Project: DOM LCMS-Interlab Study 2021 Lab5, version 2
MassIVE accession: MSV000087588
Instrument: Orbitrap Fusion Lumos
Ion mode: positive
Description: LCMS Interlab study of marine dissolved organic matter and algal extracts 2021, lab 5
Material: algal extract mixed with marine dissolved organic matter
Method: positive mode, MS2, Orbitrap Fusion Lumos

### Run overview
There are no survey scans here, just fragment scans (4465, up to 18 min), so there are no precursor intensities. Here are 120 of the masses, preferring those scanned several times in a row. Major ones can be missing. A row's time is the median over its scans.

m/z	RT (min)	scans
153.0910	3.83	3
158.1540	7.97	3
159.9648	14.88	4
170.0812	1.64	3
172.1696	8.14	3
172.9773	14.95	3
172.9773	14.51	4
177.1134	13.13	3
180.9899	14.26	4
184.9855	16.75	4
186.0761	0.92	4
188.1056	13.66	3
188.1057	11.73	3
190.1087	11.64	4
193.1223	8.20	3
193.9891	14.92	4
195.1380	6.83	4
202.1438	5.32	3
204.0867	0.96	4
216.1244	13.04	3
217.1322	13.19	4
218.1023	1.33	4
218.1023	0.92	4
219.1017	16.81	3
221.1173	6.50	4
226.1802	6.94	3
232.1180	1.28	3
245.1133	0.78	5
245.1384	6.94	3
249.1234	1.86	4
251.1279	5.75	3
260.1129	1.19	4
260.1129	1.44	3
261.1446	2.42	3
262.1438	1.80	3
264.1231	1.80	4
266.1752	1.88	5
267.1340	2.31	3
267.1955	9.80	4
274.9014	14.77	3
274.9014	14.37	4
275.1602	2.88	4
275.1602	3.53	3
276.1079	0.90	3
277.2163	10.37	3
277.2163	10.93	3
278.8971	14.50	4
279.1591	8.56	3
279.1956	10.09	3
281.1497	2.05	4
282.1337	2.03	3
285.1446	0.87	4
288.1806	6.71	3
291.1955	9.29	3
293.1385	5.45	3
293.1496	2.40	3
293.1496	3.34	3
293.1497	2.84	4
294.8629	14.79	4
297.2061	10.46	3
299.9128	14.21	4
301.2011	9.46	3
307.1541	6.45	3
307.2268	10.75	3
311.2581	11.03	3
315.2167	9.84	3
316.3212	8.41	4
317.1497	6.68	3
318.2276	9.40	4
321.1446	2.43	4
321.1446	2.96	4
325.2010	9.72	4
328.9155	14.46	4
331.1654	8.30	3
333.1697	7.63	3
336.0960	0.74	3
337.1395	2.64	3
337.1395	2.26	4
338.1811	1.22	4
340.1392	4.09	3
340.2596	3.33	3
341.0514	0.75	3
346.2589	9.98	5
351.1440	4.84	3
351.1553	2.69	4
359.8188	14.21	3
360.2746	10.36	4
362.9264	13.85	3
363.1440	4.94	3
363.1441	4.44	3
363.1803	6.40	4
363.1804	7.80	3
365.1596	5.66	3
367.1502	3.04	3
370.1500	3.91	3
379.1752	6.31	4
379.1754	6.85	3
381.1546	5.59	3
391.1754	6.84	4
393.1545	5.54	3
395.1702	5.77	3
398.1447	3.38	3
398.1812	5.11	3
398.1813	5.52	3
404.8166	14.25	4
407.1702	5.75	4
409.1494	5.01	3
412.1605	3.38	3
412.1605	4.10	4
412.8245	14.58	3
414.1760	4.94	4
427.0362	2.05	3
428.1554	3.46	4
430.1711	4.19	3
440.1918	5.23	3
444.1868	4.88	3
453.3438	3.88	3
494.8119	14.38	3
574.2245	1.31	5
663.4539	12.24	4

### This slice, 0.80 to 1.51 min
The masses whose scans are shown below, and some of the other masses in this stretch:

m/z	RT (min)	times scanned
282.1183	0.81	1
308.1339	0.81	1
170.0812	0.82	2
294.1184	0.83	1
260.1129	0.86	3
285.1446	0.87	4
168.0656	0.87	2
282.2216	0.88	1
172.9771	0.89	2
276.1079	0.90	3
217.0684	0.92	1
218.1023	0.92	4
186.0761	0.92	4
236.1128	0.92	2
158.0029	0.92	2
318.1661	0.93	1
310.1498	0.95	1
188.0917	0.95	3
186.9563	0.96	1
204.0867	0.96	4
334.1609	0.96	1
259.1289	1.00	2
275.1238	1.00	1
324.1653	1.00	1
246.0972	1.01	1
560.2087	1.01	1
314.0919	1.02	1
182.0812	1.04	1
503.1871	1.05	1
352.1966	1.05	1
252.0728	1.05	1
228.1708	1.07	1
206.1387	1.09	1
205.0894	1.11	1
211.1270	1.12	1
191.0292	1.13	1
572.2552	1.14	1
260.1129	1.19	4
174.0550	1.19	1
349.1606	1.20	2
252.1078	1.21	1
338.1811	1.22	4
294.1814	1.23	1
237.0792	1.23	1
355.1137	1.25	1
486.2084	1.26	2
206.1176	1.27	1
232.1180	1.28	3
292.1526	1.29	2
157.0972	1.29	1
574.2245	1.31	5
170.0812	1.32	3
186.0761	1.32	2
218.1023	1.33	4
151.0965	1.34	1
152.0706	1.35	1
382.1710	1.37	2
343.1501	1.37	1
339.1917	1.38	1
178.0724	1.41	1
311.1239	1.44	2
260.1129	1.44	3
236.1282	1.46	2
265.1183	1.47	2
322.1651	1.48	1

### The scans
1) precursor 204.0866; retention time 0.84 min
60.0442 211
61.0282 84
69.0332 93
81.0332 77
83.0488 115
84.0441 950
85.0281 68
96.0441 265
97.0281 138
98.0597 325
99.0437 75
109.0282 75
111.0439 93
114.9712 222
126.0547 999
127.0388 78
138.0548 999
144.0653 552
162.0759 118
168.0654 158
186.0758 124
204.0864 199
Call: Ion formula C8H14NO5+; adduct and structure open. (p = 1.00). Class: Organooxygen compounds. May be an in-source fragment.
Annotated peaks:
  m/z 204.0864 precursor
  m/z 186.0758 C8H12NO4+ (loss of H2O)
  m/z 168.0654 C8H10NO3+ (loss of 2 H2O)
  m/z 162.0759 C6H12NO4+ (loss of C2H2O)
  m/z 144.0653 C6H10NO3+ (loss of C2H4O2)
  m/z 138.0548 C7H8NO2+
  m/z 127.0388 C6H7O3+ (loss of C2H7NO2)
  m/z 126.0547 C6H8NO2+ (loss of C2H6O3)
  m/z 111.0439 C6H7O2+ (loss of C2H7NO3)
  m/z 109.0282 C6H5O2+
  m/z 99.0437 C5H7O2+
  m/z 98.0597 C5H8NO+
  m/z 97.0281 C5H5O2+
  m/z 96.0441 C5H6NO+
  m/z 85.0281 C4H5O2+
  m/z 84.0441 C4H6NO+
  m/z 83.0488 C5H7O+
  m/z 81.0332 C5H5O+
  m/z 69.0332 C4H5O+
  m/z 61.0282 C2H5O2+
  m/z 60.0442 C2H6NO+

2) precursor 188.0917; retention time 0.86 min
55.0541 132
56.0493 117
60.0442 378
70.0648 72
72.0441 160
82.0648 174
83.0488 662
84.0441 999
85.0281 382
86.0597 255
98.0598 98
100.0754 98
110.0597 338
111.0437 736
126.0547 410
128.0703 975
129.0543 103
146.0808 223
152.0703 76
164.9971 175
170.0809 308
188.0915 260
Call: Ion formula C8H14NO4+; adduct and structure open. (p = 1.00). Class: Organooxygen compounds.
Annotated peaks:
  m/z 188.0915 precursor
  m/z 170.0809 C8H12NO3+ (loss of H2O)
  m/z 152.0703 C8H10NO2+ (loss of 2 H2O)
  m/z 146.0808 C6H12NO3+ (loss of C2H2O)
  m/z 129.0543 C6H9O3+ (loss of C2H5NO)
  m/z 128.0703 C6H10NO2+ (loss of C2H4O2)
  m/z 126.0547 C6H8NO2+ (loss of C2H6O2)
  m/z 111.0437 C6H7O2+ (loss of C2H7NO2)
  m/z 110.0597 C6H8NO+ (loss of C2H6O3)
  m/z 100.0754 C5H10NO+ (loss of C3H4O3)
  m/z 98.0598 C5H8NO+ (loss of C3H6O3)
  m/z 86.0597 C4H8NO+
  m/z 85.0281 C4H5O2+
  m/z 84.0441 C4H6NO+
  m/z 83.0488 C5H7O+
  m/z 82.0648 C5H8N+
  m/z 72.0441 C3H6NO+
  m/z 70.0648 C4H8N+
  m/z 60.0442 C2H6NO+
  m/z 56.0493 C3H6N+
  m/z 55.0541 C4H7+

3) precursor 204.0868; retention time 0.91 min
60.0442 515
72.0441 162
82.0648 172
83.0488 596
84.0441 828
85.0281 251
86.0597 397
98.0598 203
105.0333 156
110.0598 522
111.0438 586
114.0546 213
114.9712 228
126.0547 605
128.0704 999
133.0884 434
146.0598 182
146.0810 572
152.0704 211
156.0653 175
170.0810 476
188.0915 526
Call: Ion formula C8H14NO5+; adduct and structure open. (p = 0.99). Class: Organooxygen compounds.
Annotated peaks:
  m/z 156.0653 C7H10NO3+ (loss of CH4O2)
  m/z 146.0810 C6H12NO3+ (loss of C2H2O2)
  m/z 128.0704 C6H10NO2+ (loss of C2H4O3)
  m/z 126.0547 C6H8NO2+ (loss of C2H6O3)
  m/z 114.0546 C5H8NO2+ (loss of C3H6O3)
  m/z 111.0438 C6H7O2+ (loss of C2H7NO3)
  m/z 110.0598 C6H8NO+ (loss of C2H6O4)
  m/z 105.0333 C7H5O+
  m/z 98.0598 C5H8NO+
  m/z 86.0597 C4H8NO+
  m/z 85.0281 C4H5O2+
  m/z 84.0441 C4H6NO+
  m/z 83.0488 C5H7O+
  m/z 82.0648 C5H8N+
  m/z 72.0441 C3H6NO+
  m/z 60.0442 C2H6NO+

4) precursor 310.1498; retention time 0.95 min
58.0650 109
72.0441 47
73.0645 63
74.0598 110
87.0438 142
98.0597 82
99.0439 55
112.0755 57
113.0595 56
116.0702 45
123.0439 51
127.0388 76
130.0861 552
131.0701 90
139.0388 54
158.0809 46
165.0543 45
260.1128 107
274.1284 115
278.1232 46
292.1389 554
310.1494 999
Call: Ion formula C12H24NO8+; adduct and structure open. (p = 1.00).
Annotated peaks:
  m/z 310.1494 precursor
  m/z 292.1389 C12H22NO7+ (loss of H2O)
  m/z 278.1232 C11H20NO7+ (loss of CH4O)
  m/z 274.1284 C12H20NO6+ (loss of 2 H2O)
  m/z 260.1128 C11H18NO6+
  m/z 165.0543 C9H9O3+
  m/z 158.0809 C7H12NO3+
  m/z 139.0388 C7H7O3+
  m/z 131.0701 C6H11O3+
  m/z 130.0861 C6H12NO2+
  m/z 127.0388 C6H7O3+
  m/z 123.0439 C7H7O2+
  m/z 116.0702 C5H10NO2+
  m/z 113.0595 C6H9O2+
  m/z 112.0755 C6H10NO+
  m/z 99.0439 C5H7O2+
  m/z 98.0597 C5H8NO+
  m/z 87.0438 C4H7O2+
  m/z 74.0598 C3H8NO+
  m/z 73.0645 C4H9O+
  m/z 72.0441 C3H6NO+
  m/z 58.0650 C3H8N+

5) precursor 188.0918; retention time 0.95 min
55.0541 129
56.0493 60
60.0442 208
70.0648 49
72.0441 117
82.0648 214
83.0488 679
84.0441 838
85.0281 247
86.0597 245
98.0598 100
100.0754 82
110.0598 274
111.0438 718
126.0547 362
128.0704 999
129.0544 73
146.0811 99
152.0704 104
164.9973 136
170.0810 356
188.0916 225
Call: Ion formula C8H14NO4+; adduct and structure open. (p = 1.00). Class: Organooxygen compounds.
Annotated peaks:
  m/z 188.0916 precursor
  m/z 170.0810 C8H12NO3+ (loss of H2O)
  m/z 152.0704 C8H10NO2+ (loss of 2 H2O)
  m/z 146.0811 C6H12NO3+ (loss of C2H2O)
  m/z 129.0544 C6H9O3+ (loss of C2H5NO)
  m/z 128.0704 C6H10NO2+ (loss of C2H4O2)
  m/z 126.0547 C6H8NO2+ (loss of C2H6O2)
  m/z 111.0438 C6H7O2+ (loss of C2H7NO2)
  m/z 110.0598 C6H8NO+ (loss of C2H6O3)
  m/z 100.0754 C5H10NO+ (loss of C3H4O3)
  m/z 98.0598 C5H8NO+ (loss of C3H6O3)
  m/z 86.0597 C4H8NO+
  m/z 85.0281 C4H5O2+
  m/z 84.0441 C4H6NO+
  m/z 83.0488 C5H7O+
  m/z 82.0648 C5H8N+
  m/z 72.0441 C3H6NO+
  m/z 70.0648 C4H8N+
  m/z 60.0442 C2H6NO+
  m/z 56.0493 C3H6N+
  m/z 55.0541 C4H7+

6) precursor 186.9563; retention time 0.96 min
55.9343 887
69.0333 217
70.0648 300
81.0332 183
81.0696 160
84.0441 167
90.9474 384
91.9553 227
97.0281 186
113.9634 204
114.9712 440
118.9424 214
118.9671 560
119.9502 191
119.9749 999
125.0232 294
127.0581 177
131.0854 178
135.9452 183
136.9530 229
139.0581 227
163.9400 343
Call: Reads as inorganic or metal-containing ion. (p = 0.80)

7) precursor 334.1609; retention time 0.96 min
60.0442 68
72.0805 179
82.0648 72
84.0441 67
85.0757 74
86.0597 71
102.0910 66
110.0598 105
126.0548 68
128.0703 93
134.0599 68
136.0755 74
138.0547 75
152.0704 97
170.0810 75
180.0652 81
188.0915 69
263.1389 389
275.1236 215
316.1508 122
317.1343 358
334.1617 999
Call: Tentative composition C13H24N3O7+. Another ion of the same compound would help confirm this. (p = 0.67).
Annotated peaks:
  m/z 334.1617 precursor
  m/z 317.1343 C13H21N2O7+ (loss of NH3)
  m/z 275.1236 C11H19N2O6+ (loss of C2H5NO)
  m/z 188.0915 C8H14NO4+
  m/z 180.0652 C9H10NO3+
  m/z 170.0810 C8H12NO3+
  m/z 152.0704 C8H10NO2+
  m/z 138.0547 C7H8NO2+
  m/z 136.0755 C8H10NO+
  m/z 134.0599 C8H8NO+
  m/z 128.0703 C6H10NO2+
  m/z 126.0548 C6H8NO2+
  m/z 110.0598 C6H8NO+
  m/z 102.0910 C5H12NO+
  m/z 86.0597 C4H8NO+
  m/z 85.0757 C4H9N2+
  m/z 84.0441 C4H6NO+
  m/z 82.0648 C5H8N+
  m/z 72.0805 C4H10N+
  m/z 60.0442 C2H6NO+

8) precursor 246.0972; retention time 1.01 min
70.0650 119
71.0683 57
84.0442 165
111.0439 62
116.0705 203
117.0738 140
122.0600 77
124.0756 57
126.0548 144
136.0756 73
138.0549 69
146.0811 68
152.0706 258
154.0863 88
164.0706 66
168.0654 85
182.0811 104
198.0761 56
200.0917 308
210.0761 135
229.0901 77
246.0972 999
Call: Ion formula C10H16NO6+; adduct and structure open. (p = 0.99).
Annotated peaks:
  m/z 246.0972 precursor
  m/z 210.0761 C10H12NO4+ (loss of 2 H2O)
  m/z 200.0917 C9H14NO4+ (loss of CH2O2)
  m/z 198.0761 C9H12NO4+ (loss of CH4O2)
  m/z 182.0811 C9H12NO3+ (loss of CH2O2 + H2O)
  m/z 168.0654 C8H10NO3+ (loss of C2H6O3)
  m/z 164.0706 C9H10NO2+
  m/z 154.0863 C8H12NO2+ (loss of C2H4O4)
  m/z 152.0706 C8H10NO2+ (loss of C2H6O4)
  m/z 146.0811 C6H12NO3+
  m/z 138.0549 C7H8NO2+
  m/z 136.0756 C8H10NO+
  m/z 126.0548 C6H8NO2+
  m/z 124.0756 C7H10NO+
  m/z 122.0600 C7H8NO+
  m/z 116.0705 C5H10NO2+
  m/z 111.0439 C6H7O2+
  m/z 84.0442 C4H6NO+
  m/z 70.0650 C4H8N+

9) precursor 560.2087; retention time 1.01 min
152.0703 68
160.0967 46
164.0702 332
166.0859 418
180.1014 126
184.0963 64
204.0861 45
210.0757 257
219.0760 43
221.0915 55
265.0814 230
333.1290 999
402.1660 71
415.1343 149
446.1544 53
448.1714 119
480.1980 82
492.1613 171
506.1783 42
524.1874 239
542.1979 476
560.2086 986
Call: Tentative formulas, best first: C23H34N3O13+, score 0.53. If right, neutral C23H33N3O13, [M+H]+. Assuming C23H34N3O13+: peaks explained: 542.1979 C23H32N3O12+, 524.1874 C23H30N3O11+, 492.1613 C22H26N3O10+, 480.1980 C22H30N3O9+, 448.1714 C21H26N3O8+, 446.1544 C21H24N3O8+, 415.1343 C17H23N2O10+, 402.1660 C20H24N3O6+, 333.1290 C13H21N2O8+, 265.0814 C12H13N2O5+, 221.0915 C11H13N2O3+, 219.0760 C11H11N2O3+, 210.0757 C10H12NO4+, 204.0861 C8H14NO5+, 184.0963 C9H14NO3+, 180.1014 C10H14NO2+, 166.0859 C9H12NO2+, 164.0702 C9H10NO2+, 160.0967 C7H14NO3+, 152.0703 C8H10NO2+. Precursor loses H2O to 542.1979, 2 H2O to 524.1874.

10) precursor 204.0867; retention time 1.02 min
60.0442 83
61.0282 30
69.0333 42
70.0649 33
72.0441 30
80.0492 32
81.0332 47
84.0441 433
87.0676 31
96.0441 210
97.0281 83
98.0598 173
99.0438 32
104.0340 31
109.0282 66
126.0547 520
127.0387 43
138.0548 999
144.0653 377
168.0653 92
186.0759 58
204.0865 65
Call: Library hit: N-acetylglucosamine; C8H15NO6; [M+H-H2O]+; CC(=O)NC1C(O)OC(CO)C(O)C1O. Alternative with the same formula: N-Acetyl-D-Mannosamine (CC(=O)NC(C=O)C(O)C(O)C(O)CO). Compound class: Organic oxygen compounds / Organooxygen compounds.
Annotated peaks:
  m/z 204.0865 precursor
  m/z 186.0759 C8H12NO4+ (loss of H2O)
  m/z 168.0653 C8H10NO3+ (loss of 2 H2O)
  m/z 144.0653 C6H10NO3+ (loss of C2H4O2)
  m/z 138.0548 C7H8NO2+
  m/z 127.0387 C6H7O3+ (loss of C2H7NO2)
  m/z 126.0547 C6H8NO2+ (loss of C2H6O3)
  m/z 109.0282 C6H5O2+
  m/z 99.0438 C5H7O2+
  m/z 98.0598 C5H8NO+
  m/z 97.0281 C5H5O2+
  m/z 96.0441 C5H6NO+
  m/z 84.0441 C4H6NO+
  m/z 81.0332 C5H5O+
  m/z 80.0492 C5H6N+
  m/z 72.0441 C3H6NO+
  m/z 70.0649 C4H8N+
  m/z 69.0333 C4H5O+
  m/z 61.0282 C2H5O2+
  m/z 60.0442 C2H6NO+

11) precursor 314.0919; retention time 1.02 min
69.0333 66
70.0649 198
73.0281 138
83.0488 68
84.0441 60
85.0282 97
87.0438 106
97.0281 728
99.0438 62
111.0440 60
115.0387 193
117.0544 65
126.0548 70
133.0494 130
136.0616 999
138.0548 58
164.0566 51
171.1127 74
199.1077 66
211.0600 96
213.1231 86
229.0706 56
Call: Likely formula C11H15N5O4S ([M+H]+, ion C11H16N5O4S+). (p = 0.83).
Annotated peaks:
  m/z 229.0706 C11H9N4O2+
  m/z 211.0600 C11H7N4O+
  m/z 199.1077 C9H15N2O3+
  m/z 171.1127 C8H15N2O2+
  m/z 164.0566 C6H6N5O+
  m/z 138.0548 C7H8NO2+
  m/z 136.0616 C5H6N5+
  m/z 133.0494 C5H9O4+
  m/z 126.0548 C6H8NO2+
  m/z 117.0544 C5H9O3+
  m/z 115.0387 C5H7O3+
  m/z 111.0440 C6H7O2+
  m/z 99.0438 C5H7O2+
  m/z 97.0281 C5H5O2+
  m/z 87.0438 C4H7O2+
  m/z 85.0282 C4H5O2+
  m/z 84.0441 C4H6NO+
  m/z 83.0488 C5H7O+
  m/z 73.0281 C3H5O2+
  m/z 70.0649 C4H8N+
  m/z 69.0333 C4H5O+
Ranked candidates for C11H15N5O4S [M+H]+:
  5'-Deoxy-5'-(methylsulfinyl)adenosine, C[S+]([O-])CC1OC(n2cnc3c(N)ncnc32)C(O)C1O 9%
  CSC1(n2cnc3c(N)ncnc32)OC(CO)C(O)C1O 4%
  none of these 87%

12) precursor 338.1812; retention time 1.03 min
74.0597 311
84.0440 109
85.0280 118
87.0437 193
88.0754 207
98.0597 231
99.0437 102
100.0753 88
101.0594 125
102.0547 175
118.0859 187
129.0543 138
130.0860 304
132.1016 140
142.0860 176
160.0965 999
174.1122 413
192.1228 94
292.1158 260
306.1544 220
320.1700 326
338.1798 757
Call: Ion formula C14H28NO8+; adduct and structure open. (p = 1.00). Class: Organooxygen compounds.
Annotated peaks:
  m/z 338.1798 precursor
  m/z 320.1700 C14H26NO7+ (loss of H2O)
  m/z 306.1544 C13H24NO7+ (loss of CH4O)
  m/z 192.1228 C8H18NO4+
  m/z 174.1122 C8H16NO3+
  m/z 160.0965 C7H14NO3+
  m/z 142.0860 C7H12NO2+
  m/z 132.1016 C6H14NO2+
  m/z 130.0860 C6H12NO2+
  m/z 129.0543 C6H9O3+
  m/z 118.0859 C5H12NO2+
  m/z 102.0547 C4H8NO2+
  m/z 101.0594 C5H9O2+
  m/z 100.0753 C5H10NO+
  m/z 99.0437 C5H7O2+
  m/z 98.0597 C5H8NO+
  m/z 88.0754 C4H10NO+
  m/z 87.0437 C4H7O2+
  m/z 85.0280 C4H5O2+
  m/z 84.0440 C4H6NO+
  m/z 74.0597 C3H8NO+

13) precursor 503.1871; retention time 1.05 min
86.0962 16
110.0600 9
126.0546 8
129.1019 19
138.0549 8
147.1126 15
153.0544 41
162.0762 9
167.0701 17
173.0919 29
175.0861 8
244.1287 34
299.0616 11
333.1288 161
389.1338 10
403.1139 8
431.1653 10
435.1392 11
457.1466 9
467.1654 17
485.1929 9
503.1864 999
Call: Precursor loses 2 H2O to 467.1654. Fragments with one fitting formula: 173.0919 C7H13N2O3+, 167.0701 C9H11O3+, 162.0762 C6H12NO4+, 153.0544 C8H9O3+, 147.1126 C6H15N2O2+, 129.1019 C6H13N2O+, 126.0546 C6H8NO2+, 110.0600 C6H8NO+, 86.0962 C5H12N+.

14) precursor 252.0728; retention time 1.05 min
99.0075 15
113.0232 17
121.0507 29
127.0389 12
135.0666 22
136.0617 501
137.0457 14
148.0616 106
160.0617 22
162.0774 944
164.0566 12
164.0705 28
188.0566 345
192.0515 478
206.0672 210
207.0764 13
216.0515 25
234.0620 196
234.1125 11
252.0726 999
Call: [M+H]+ of C9H9N5O4, probably 2-(9H-purin-6-ylamino)butanedioic acid, O=C(O)CC(Nc1ncnc2[nH]cnc12)C(=O)O. (p = 0.71). Class: Carboxylic acids and derivatives.
Annotated peaks:
  m/z 252.0726 precursor
  m/z 234.0620 C9H8N5O3+ (loss of H2O)
  m/z 206.0672 C8H8N5O2+ (loss of CH2O2)
  m/z 192.0515 C7H6N5O2+ (piece *C(Nc1ncnc2[nH]cnc12)C(=O)O)
  m/z 188.0566 C8H6N5O+ (loss of CH2O2 + H2O)
  m/z 162.0774 C7H8N5+ (loss of C2H2O4)
  m/z 148.0616 C6H6N5+
  m/z 136.0617 C5H6N5+ protonated adenine
Ranked candidates for C9H9N5O4 [M+H]+:
  2-(9H-purin-6-ylamino)butanedioic acid, O=C(O)CC(Nc1ncnc2[nH]cnc12)C(=O)O 71%
  none of these 29%

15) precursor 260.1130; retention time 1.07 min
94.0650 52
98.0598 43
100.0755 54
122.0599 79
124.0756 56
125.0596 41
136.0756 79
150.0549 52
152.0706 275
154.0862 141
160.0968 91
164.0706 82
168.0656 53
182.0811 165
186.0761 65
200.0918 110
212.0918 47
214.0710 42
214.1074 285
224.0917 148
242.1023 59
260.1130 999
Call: Likely formula C11H17NO6 ([M+H]+, ion C11H18NO6+). (p = 0.97). Class: Carboxylic acids and derivatives.
Annotated peaks:
  m/z 260.1130 precursor
  m/z 242.1023 C11H16NO5+ (loss of H2O)
  m/z 224.0917 C11H14NO4+ (loss of 2 H2O)
  m/z 214.1074 C10H16NO4+ (loss of CH2O2)
  m/z 214.0710 C9H12NO5+ (loss of C2H6O)
  m/z 212.0918 C10H14NO4+ (loss of CH4O2)
  m/z 200.0918 C9H14NO4+ (loss of C2H4O2)
  m/z 186.0761 C8H12NO4+ (loss of C3H6O2)
  m/z 182.0811 C9H12NO3+ (loss of C2H6O3)
  m/z 168.0656 C8H10NO3+ (loss of C3H8O3)
  m/z 164.0706 C9H10NO2+
  m/z 160.0968 C7H14NO3+
  m/z 154.0862 C8H12NO2+
  m/z 152.0706 C8H10NO2+
  m/z 150.0549 C8H8NO2+
  m/z 136.0756 C8H10NO+
  m/z 125.0596 C7H9O2+
  m/z 124.0756 C7H10NO+
  m/z 122.0599 C7H8NO+
  m/z 100.0755 C5H10NO+
  m/z 98.0598 C5H8NO+
  m/z 94.0650 C6H8N+

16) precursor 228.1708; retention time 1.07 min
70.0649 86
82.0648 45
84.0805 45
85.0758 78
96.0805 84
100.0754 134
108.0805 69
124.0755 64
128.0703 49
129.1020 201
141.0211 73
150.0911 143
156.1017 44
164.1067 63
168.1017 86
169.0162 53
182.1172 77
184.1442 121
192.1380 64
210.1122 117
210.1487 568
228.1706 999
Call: Tentative composition C11H22N3O2+. This spectrum alone may not be enough to confirm it. (p = 0.82).
Annotated peaks:
  m/z 228.1706 precursor
  m/z 184.1442 C9H18N3O+ (loss of C2H4O)
  m/z 182.1172 C10H16NO2+ (loss of CH6N2)
  m/z 168.1017 C9H14NO2+ (loss of C2H8N2)
  m/z 164.1067 C10H14NO+
  m/z 156.1017 C8H14NO2+ (loss of C3H8N2)
  m/z 150.0911 C9H12NO+
  m/z 129.1020 C6H13N2O+ (loss of C5H9NO)
  m/z 128.0703 C6H10NO2+
  m/z 124.0755 C7H10NO+
  m/z 108.0805 C7H10N+
  m/z 100.0754 C5H10NO+
  m/z 96.0805 C6H10N+
  m/z 85.0758 C4H9N2+
  m/z 84.0805 C5H10N+
  m/z 82.0648 C5H8N+
  m/z 70.0649 C4H8N+

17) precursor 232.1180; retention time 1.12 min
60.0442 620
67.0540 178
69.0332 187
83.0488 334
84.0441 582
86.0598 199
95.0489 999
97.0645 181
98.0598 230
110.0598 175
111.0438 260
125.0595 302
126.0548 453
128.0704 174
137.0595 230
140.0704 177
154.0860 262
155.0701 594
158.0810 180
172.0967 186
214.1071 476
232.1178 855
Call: Ion formula C10H18NO5+; adduct and structure open. (p = 1.00).
Annotated peaks:
  m/z 232.1178 precursor
  m/z 214.1071 C10H16NO4+ (loss of H2O)
  m/z 172.0967 C8H14NO3+ (loss of C2H4O2)
  m/z 158.0810 C7H12NO3+ (loss of C3H6O2)
  m/z 155.0701 C8H11O3+ (loss of C2H7NO2)
  m/z 154.0860 C8H12NO2+ (loss of C2H6O3)
  m/z 140.0704 C7H10NO2+ (loss of C3H8O3)
  m/z 137.0595 C8H9O2+
  m/z 128.0704 C6H10NO2+
  m/z 126.0548 C6H8NO2+
  m/z 125.0595 C7H9O2+
  m/z 111.0438 C6H7O2+
  m/z 110.0598 C6H8NO+
  m/z 98.0598 C5H8NO+
  m/z 97.0645 C6H9O+
  m/z 95.0489 C6H7O+
  m/z 86.0598 C4H8NO+
  m/z 84.0441 C4H6NO+
  m/z 83.0488 C5H7O+
  m/z 69.0332 C4H5O+
  m/z 67.0540 C5H7+
  m/z 60.0442 C2H6NO+

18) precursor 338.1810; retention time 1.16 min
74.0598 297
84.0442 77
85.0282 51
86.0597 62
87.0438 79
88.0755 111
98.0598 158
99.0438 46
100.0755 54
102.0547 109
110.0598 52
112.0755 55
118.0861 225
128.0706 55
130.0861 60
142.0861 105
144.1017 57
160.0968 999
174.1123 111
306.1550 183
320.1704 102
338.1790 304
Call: Ion formula C14H28NO8+; adduct and structure open. (p = 1.00). Class: Organooxygen compounds.
Annotated peaks:
  m/z 338.1790 precursor
  m/z 320.1704 C14H26NO7+ (loss of H2O)
  m/z 306.1550 C13H24NO7+ (loss of CH4O)
  m/z 174.1123 C8H16NO3+
  m/z 160.0968 C7H14NO3+
  m/z 144.1017 C7H14NO2+
  m/z 142.0861 C7H12NO2+
  m/z 130.0861 C6H12NO2+
  m/z 128.0706 C6H10NO2+
  m/z 118.0861 C5H12NO2+
  m/z 112.0755 C6H10NO+
  m/z 110.0598 C6H8NO+
  m/z 102.0547 C4H8NO2+
  m/z 100.0755 C5H10NO+
  m/z 99.0438 C5H7O2+
  m/z 98.0598 C5H8NO+
  m/z 88.0755 C4H10NO+
  m/z 87.0438 C4H7O2+
  m/z 86.0597 C4H8NO+
  m/z 85.0282 C4H5O2+
  m/z 84.0442 C4H6NO+
  m/z 74.0598 C3H8NO+

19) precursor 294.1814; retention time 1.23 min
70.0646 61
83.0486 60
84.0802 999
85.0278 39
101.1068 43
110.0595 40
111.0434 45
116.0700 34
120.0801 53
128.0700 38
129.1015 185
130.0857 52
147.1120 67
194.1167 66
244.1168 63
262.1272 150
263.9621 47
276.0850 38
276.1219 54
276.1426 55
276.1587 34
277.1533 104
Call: [M+H]+ of C15H23N3O3; a weak lead is Lysylphenylalanine, NCCCCC(N)C(=O)NC(Cc1ccccc1)C(=O)O or something close to it. (p = 0.52).
Annotated peaks:
  m/z 277.1533 C15H21N2O3+ (loss of NH3)
  m/z 194.1167 C11H16NO2+
  m/z 147.1120 C6H15N2O2+
  m/z 130.0857 C6H12NO2+
  m/z 129.1015 C6H13N2O+
  m/z 120.0801 C8H10N+
  m/z 111.0434 C6H7O2+
  m/z 110.0595 C6H8NO+
  m/z 101.1068 C5H13N2+
  m/z 84.0802 C5H10N+
  m/z 83.0486 C5H7O+
  m/z 70.0646 C4H8N+

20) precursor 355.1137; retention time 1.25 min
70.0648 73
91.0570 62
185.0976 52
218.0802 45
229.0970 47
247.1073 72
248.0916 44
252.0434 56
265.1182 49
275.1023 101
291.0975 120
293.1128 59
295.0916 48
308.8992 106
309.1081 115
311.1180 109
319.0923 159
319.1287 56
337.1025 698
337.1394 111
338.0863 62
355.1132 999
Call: Likely formula C15H18N2O8 ([M+H]+, ion C15H19N2O8+). (p = 0.83).
Annotated peaks:
  m/z 355.1132 precursor
  m/z 338.0863 C15H16NO8+ (loss of NH3)
  m/z 337.1025 C15H17N2O7+ (loss of H2O)
  m/z 319.0923 C15H15N2O6+ (loss of 2 H2O)
  m/z 309.1081 C14H17N2O6+ (loss of CH2O2)
  m/z 295.0916 C13H15N2O6+ (loss of C2H4O2)
  m/z 293.1128 C14H17N2O5+ (loss of CH2O3)
  m/z 291.0975 C14H15N2O5+ (loss of CH2O2 + H2O)
  m/z 275.1023 C14H15N2O4+ (loss of CH4O4)
  m/z 265.1182 C13H17N2O4+ (loss of C2H2O4)
  m/z 248.0916 C13H14NO4+
  m/z 247.1073 C13H15N2O3+
  m/z 229.0970 C13H13N2O2+
  m/z 218.0802 C12H12NO3+
  m/z 70.0648 C4H8N+
Ranked candidates for C15H18N2O8 [M+H]+:
  O=C(O)CCCC(NC=CC1=CC(C(=O)O)=NC(C(=O)O)C1)C(=O)O (in silico) 8%
  Nc1c(CC(=O)O)c(N)c(CC(=O)O)c(CC(=O)O)c1CCC(=O)O 4%
  Nc1c(CCC(=O)O)c(CC(=O)O)c(N)c(CC(=O)O)c1CC(=O)O 3%
  none of these 85%

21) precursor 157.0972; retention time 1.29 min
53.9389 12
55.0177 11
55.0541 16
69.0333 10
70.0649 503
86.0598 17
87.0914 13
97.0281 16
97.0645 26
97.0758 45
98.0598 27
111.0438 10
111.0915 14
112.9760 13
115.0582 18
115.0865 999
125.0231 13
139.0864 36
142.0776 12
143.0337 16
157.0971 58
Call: Likely formula C7H12N2O2 ([M+H]+, ion C7H13N2O2+). (p = 0.83).
Annotated peaks:
  m/z 157.0971 precursor
  m/z 115.0865 C5H11N2O+ (loss of C2H2O)
  m/z 97.0758 C5H9N2+ (loss of C2H4O2)
  m/z 70.0649 C4H8N+ (loss of C3H5NO2)
Ranked candidates for C7H12N2O2 [M+H]+:
  CC(=O)NC1CCCNC1=O 33%
  none of these 67%

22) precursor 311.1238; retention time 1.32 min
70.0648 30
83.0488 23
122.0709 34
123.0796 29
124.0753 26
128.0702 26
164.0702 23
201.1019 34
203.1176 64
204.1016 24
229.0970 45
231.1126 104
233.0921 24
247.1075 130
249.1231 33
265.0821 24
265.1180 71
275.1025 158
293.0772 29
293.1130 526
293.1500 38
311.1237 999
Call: Ion formula C14H19N2O6+; adduct and structure open. (p = 1.00).
Annotated peaks:
  m/z 311.1237 precursor
  m/z 293.1130 C14H17N2O5+ (loss of H2O)
  m/z 275.1025 C14H15N2O4+ (loss of 2 H2O)
  m/z 265.1180 C13H17N2O4+ (loss of CH2O2)
  m/z 265.0821 C12H13N2O5+ (loss of C2H6O)
  m/z 249.1231 C13H17N2O3+ (loss of CH2O3)
  m/z 247.1075 C13H15N2O3+ (loss of CH2O2 + H2O)
  m/z 233.0921 C12H13N2O3+ (loss of C2H6O3)
  m/z 231.1126 C13H15N2O2+ (loss of CH4O4)
  m/z 229.0970 C13H13N2O2+
  m/z 204.1016 C12H14NO2+
  m/z 203.1176 C12H15N2O+
  m/z 201.1019 C12H13N2O+
  m/z 164.0702 C9H10NO2+
  m/z 128.0702 C6H10NO2+
  m/z 124.0753 C7H10NO+
  m/z 123.0796 C8H11O+
  m/z 83.0488 C5H7O+
  m/z 70.0648 C4H8N+

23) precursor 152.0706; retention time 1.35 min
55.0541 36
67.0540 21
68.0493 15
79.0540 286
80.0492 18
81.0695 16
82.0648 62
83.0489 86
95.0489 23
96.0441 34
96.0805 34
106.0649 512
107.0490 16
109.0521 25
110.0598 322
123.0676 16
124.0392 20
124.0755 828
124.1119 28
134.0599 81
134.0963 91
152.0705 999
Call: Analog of 4-hydroxyphenylacetic acid (O=C(O)Cc1ccc(O)cc1); mass difference -0.9840, +HN -O. So [M+H]+ of C8H9NO2. The formula is firmer than the structure.
Annotated peaks:
  m/z 152.0705 precursor
  m/z 124.0755 C7H10NO+ (loss of CO)
  m/z 110.0598 C6H8NO+ (loss of C2H2O)
  m/z 107.0490 C7H7O+ (loss of CH3NO)
  m/z 106.0649 C7H8N+ (loss of CH2O2)
  m/z 96.0805 C6H10N+ (loss of C2O2)
  m/z 95.0489 C6H7O+ (loss of C2H3NO)
  m/z 83.0489 C5H7O+ (loss of C3H3NO)
  m/z 82.0648 C5H8N+ (loss of C3H2O2)
  m/z 81.0695 C6H9+ (loss of C2HNO2)
  m/z 79.0540 C6H7+ (loss of C2H3NO2)
  m/z 55.0541 C4H7+ (loss of C4H3NO2)

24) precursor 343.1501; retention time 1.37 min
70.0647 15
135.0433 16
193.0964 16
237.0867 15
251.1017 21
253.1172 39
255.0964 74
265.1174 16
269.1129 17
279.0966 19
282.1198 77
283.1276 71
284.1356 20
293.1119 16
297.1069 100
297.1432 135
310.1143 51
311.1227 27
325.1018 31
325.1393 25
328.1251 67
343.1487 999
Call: Likely formula C15H22N2O7 ([M+H]+, ion C15H23N2O7+). (p = 0.97). Class: Carboxylic acids and derivatives.
Annotated peaks:
  m/z 343.1487 precursor
  m/z 328.1251 C14H20N2O7+•
  m/z 325.1393 C15H21N2O6+ (loss of H2O)
  m/z 311.1227 C14H19N2O6+ (loss of CH4O)
  m/z 310.1143 C14H18N2O6+•
  m/z 297.1432 C14H21N2O5+ (loss of CH2O2)
  m/z 297.1069 C13H17N2O6+ (loss of C2H6O)
  m/z 293.1119 C14H17N2O5+
  m/z 284.1356 C13H20N2O5+•
  m/z 283.1276 C13H19N2O5+ (loss of C2H4O2)
  m/z 282.1198 C13H18N2O5+•
  m/z 279.0966 C13H15N2O5+
  m/z 269.1129 C12H17N2O5+ (loss of C3H6O2)
  m/z 265.1174 C13H17N2O4+ (loss of C2H6O3)
  m/z 255.0964 C11H15N2O5+ (loss of C4H8O2)
  m/z 253.1172 C12H17N2O4+ (loss of C3H6O3)
  m/z 251.1017 C12H15N2O4+ (loss of C3H8O3)
  m/z 237.0867 C11H13N2O4+
  m/z 193.0964 C10H13N2O2+
  m/z 135.0433 C8H7O2+
  m/z 70.0647 C4H8N+

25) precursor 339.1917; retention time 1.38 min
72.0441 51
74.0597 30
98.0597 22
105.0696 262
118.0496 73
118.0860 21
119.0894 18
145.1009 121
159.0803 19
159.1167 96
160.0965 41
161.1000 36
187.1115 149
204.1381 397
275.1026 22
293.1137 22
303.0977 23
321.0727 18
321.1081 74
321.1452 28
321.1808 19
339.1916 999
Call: Ion C17H27N2O5+; neutral C17H26N2O5, RDBE 6; structure open.
Annotated peaks:
  m/z 339.1916 precursor
  m/z 321.1808 C17H25N2O4+ (loss of H2O)
  m/z 204.1381 C13H18NO+
  m/z 187.1115 C13H15O+
  m/z 160.0965 C7H14NO3+
  m/z 159.1167 C12H15+
  m/z 159.0803 C11H11O+
  m/z 145.1009 C11H13+
  m/z 118.0860 C5H12NO2+
  m/z 118.0496 C4H8NO3+
  m/z 105.0696 C8H9+
  m/z 98.0597 C5H8NO+
  m/z 74.0597 C3H8NO+
  m/z 72.0441 C3H6NO+

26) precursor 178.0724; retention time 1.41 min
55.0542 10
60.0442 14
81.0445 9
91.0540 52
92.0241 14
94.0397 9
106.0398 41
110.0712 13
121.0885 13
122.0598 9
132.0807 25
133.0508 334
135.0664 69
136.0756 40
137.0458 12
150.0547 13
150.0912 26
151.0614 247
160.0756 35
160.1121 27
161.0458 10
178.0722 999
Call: Likely formula C7H7N5O ([M+H]+, ion C7H8N5O+). (p = 0.93).
Annotated peaks:
  m/z 178.0722 precursor
  m/z 151.0614 C6H7N4O+ (loss of HCN)
  m/z 135.0664 C6H7N4+ (loss of HNCO)
  m/z 133.0508 C6H5N4+ (loss of CH3NO)
  m/z 106.0398 C5H4N3+ (loss of C2H4N2O)
  m/z 92.0241 C4H2N3+ (loss of C3H6N2O)

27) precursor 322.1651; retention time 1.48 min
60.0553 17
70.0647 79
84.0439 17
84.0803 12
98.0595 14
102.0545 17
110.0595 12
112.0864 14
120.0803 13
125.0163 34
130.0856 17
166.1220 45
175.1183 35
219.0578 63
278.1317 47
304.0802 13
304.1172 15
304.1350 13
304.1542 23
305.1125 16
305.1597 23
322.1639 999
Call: Tentative composition C17H24NO5+. (p = 0.58).
Annotated peaks:
  m/z 322.1639 precursor
  m/z 304.1542 C17H22NO4+ (loss of H2O)
  m/z 166.1220 C10H16NO+
  m/z 130.0856 C6H12NO2+
  m/z 120.0803 C8H10N+
  m/z 110.0595 C6H8NO+
  m/z 102.0545 C4H8NO2+
  m/z 98.0595 C5H8NO+
  m/z 84.0803 C5H10N+
  m/z 84.0439 C4H6NO+
  m/z 70.0647 C4H8N+

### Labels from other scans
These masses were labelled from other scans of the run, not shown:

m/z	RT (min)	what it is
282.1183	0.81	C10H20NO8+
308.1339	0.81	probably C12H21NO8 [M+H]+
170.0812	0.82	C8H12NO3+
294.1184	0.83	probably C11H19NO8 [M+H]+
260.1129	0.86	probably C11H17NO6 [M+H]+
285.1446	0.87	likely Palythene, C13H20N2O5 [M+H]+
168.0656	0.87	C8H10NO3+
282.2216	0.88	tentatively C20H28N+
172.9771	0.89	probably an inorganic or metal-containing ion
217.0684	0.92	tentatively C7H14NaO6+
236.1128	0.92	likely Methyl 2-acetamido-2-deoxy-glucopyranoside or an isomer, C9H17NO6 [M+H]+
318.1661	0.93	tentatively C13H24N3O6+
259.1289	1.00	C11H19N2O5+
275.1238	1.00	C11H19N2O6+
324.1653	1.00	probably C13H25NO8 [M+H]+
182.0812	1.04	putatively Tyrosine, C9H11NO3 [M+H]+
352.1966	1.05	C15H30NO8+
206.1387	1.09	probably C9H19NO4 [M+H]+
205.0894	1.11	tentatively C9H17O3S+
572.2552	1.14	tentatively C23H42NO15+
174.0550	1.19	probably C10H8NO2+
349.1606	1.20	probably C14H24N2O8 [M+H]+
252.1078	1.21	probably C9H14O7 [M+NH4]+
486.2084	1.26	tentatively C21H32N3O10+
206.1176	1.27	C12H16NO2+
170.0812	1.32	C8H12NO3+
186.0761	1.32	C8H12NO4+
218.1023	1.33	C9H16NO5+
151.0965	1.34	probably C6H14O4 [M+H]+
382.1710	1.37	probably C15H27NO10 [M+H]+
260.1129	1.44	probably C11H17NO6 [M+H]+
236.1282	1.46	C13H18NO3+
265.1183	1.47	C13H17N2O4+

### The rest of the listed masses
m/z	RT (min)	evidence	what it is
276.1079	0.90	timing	probably [M+H-H2O]+ of the molecule that gives 294.1184 (C11H19NO8)
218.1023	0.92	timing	probably [M+H-H2O]+ of the molecule that gives 236.1128 (likely Methyl 2-acetamido-2-deoxy-glucopyranoside or an isomer)
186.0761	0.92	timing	probably [M+H-2H2O]+ of the molecule that gives 204.0867 (putatively N-acetylglucosamine or an isomer)
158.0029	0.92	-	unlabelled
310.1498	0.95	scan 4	C12H24NO8+
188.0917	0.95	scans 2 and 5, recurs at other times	C8H14NO4+ (perhaps background, or a peak's tail)
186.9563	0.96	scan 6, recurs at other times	probably an inorganic or metal-containing ion (perhaps background, or a peak's tail)
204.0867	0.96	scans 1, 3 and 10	putatively N-acetylglucosamine or an isomer, C8H15NO6 [M+H-H2O]+
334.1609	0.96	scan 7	tentatively C13H24N3O7+
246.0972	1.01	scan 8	C10H16NO6+
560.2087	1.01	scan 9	unlabelled
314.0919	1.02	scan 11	probably C11H15N5O4S [M+H]+
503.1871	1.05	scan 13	unlabelled
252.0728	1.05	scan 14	likely 2-(9H-purin-6-ylamino)butanedioic acid, C9H9N5O4 [M+H]+
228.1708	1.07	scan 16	tentatively C11H22N3O2+
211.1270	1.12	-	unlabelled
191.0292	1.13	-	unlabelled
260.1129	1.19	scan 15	probably C11H17NO6 [M+H]+
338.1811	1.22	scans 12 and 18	C14H28NO8+
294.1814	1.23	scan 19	tentatively Lysylphenylalanine or an isomer, C15H23N3O3 [M+H]+
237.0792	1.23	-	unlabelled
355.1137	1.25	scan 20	probably C15H18N2O8 [M+H]+
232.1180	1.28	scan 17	C10H18NO5+
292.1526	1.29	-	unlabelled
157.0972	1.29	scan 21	probably C7H12N2O2 [M+H]+
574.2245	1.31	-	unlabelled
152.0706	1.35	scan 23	probably C8H9NO2 [M+H]+
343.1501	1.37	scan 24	probably C15H22N2O7 [M+H]+
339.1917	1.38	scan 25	C17H27N2O5+
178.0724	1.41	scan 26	probably C7H7N5O [M+H]+
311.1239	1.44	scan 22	C14H19N2O6+
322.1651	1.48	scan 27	tentatively C17H24NO5+

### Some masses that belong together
- At 0.83 min, 2 masses probably come from one molecule, C11H19NO8: 294.1184 [M+H]+ and 276.1079 [M+H-H2O]+.
- At 0.92 min, 2 masses probably come from one molecule, likely Methyl 2-acetamido-2-deoxy-glucopyranoside or an isomer (C9H17NO6): 236.1128 [M+H]+ and 218.1023 [M+H-H2O]+.
- At 0.96 min, 2 masses probably come from one molecule, putatively N-acetylglucosamine or an isomer (C8H15NO6): 204.0867 [M+H-H2O]+ and 186.0761 [M+H-2H2O]+.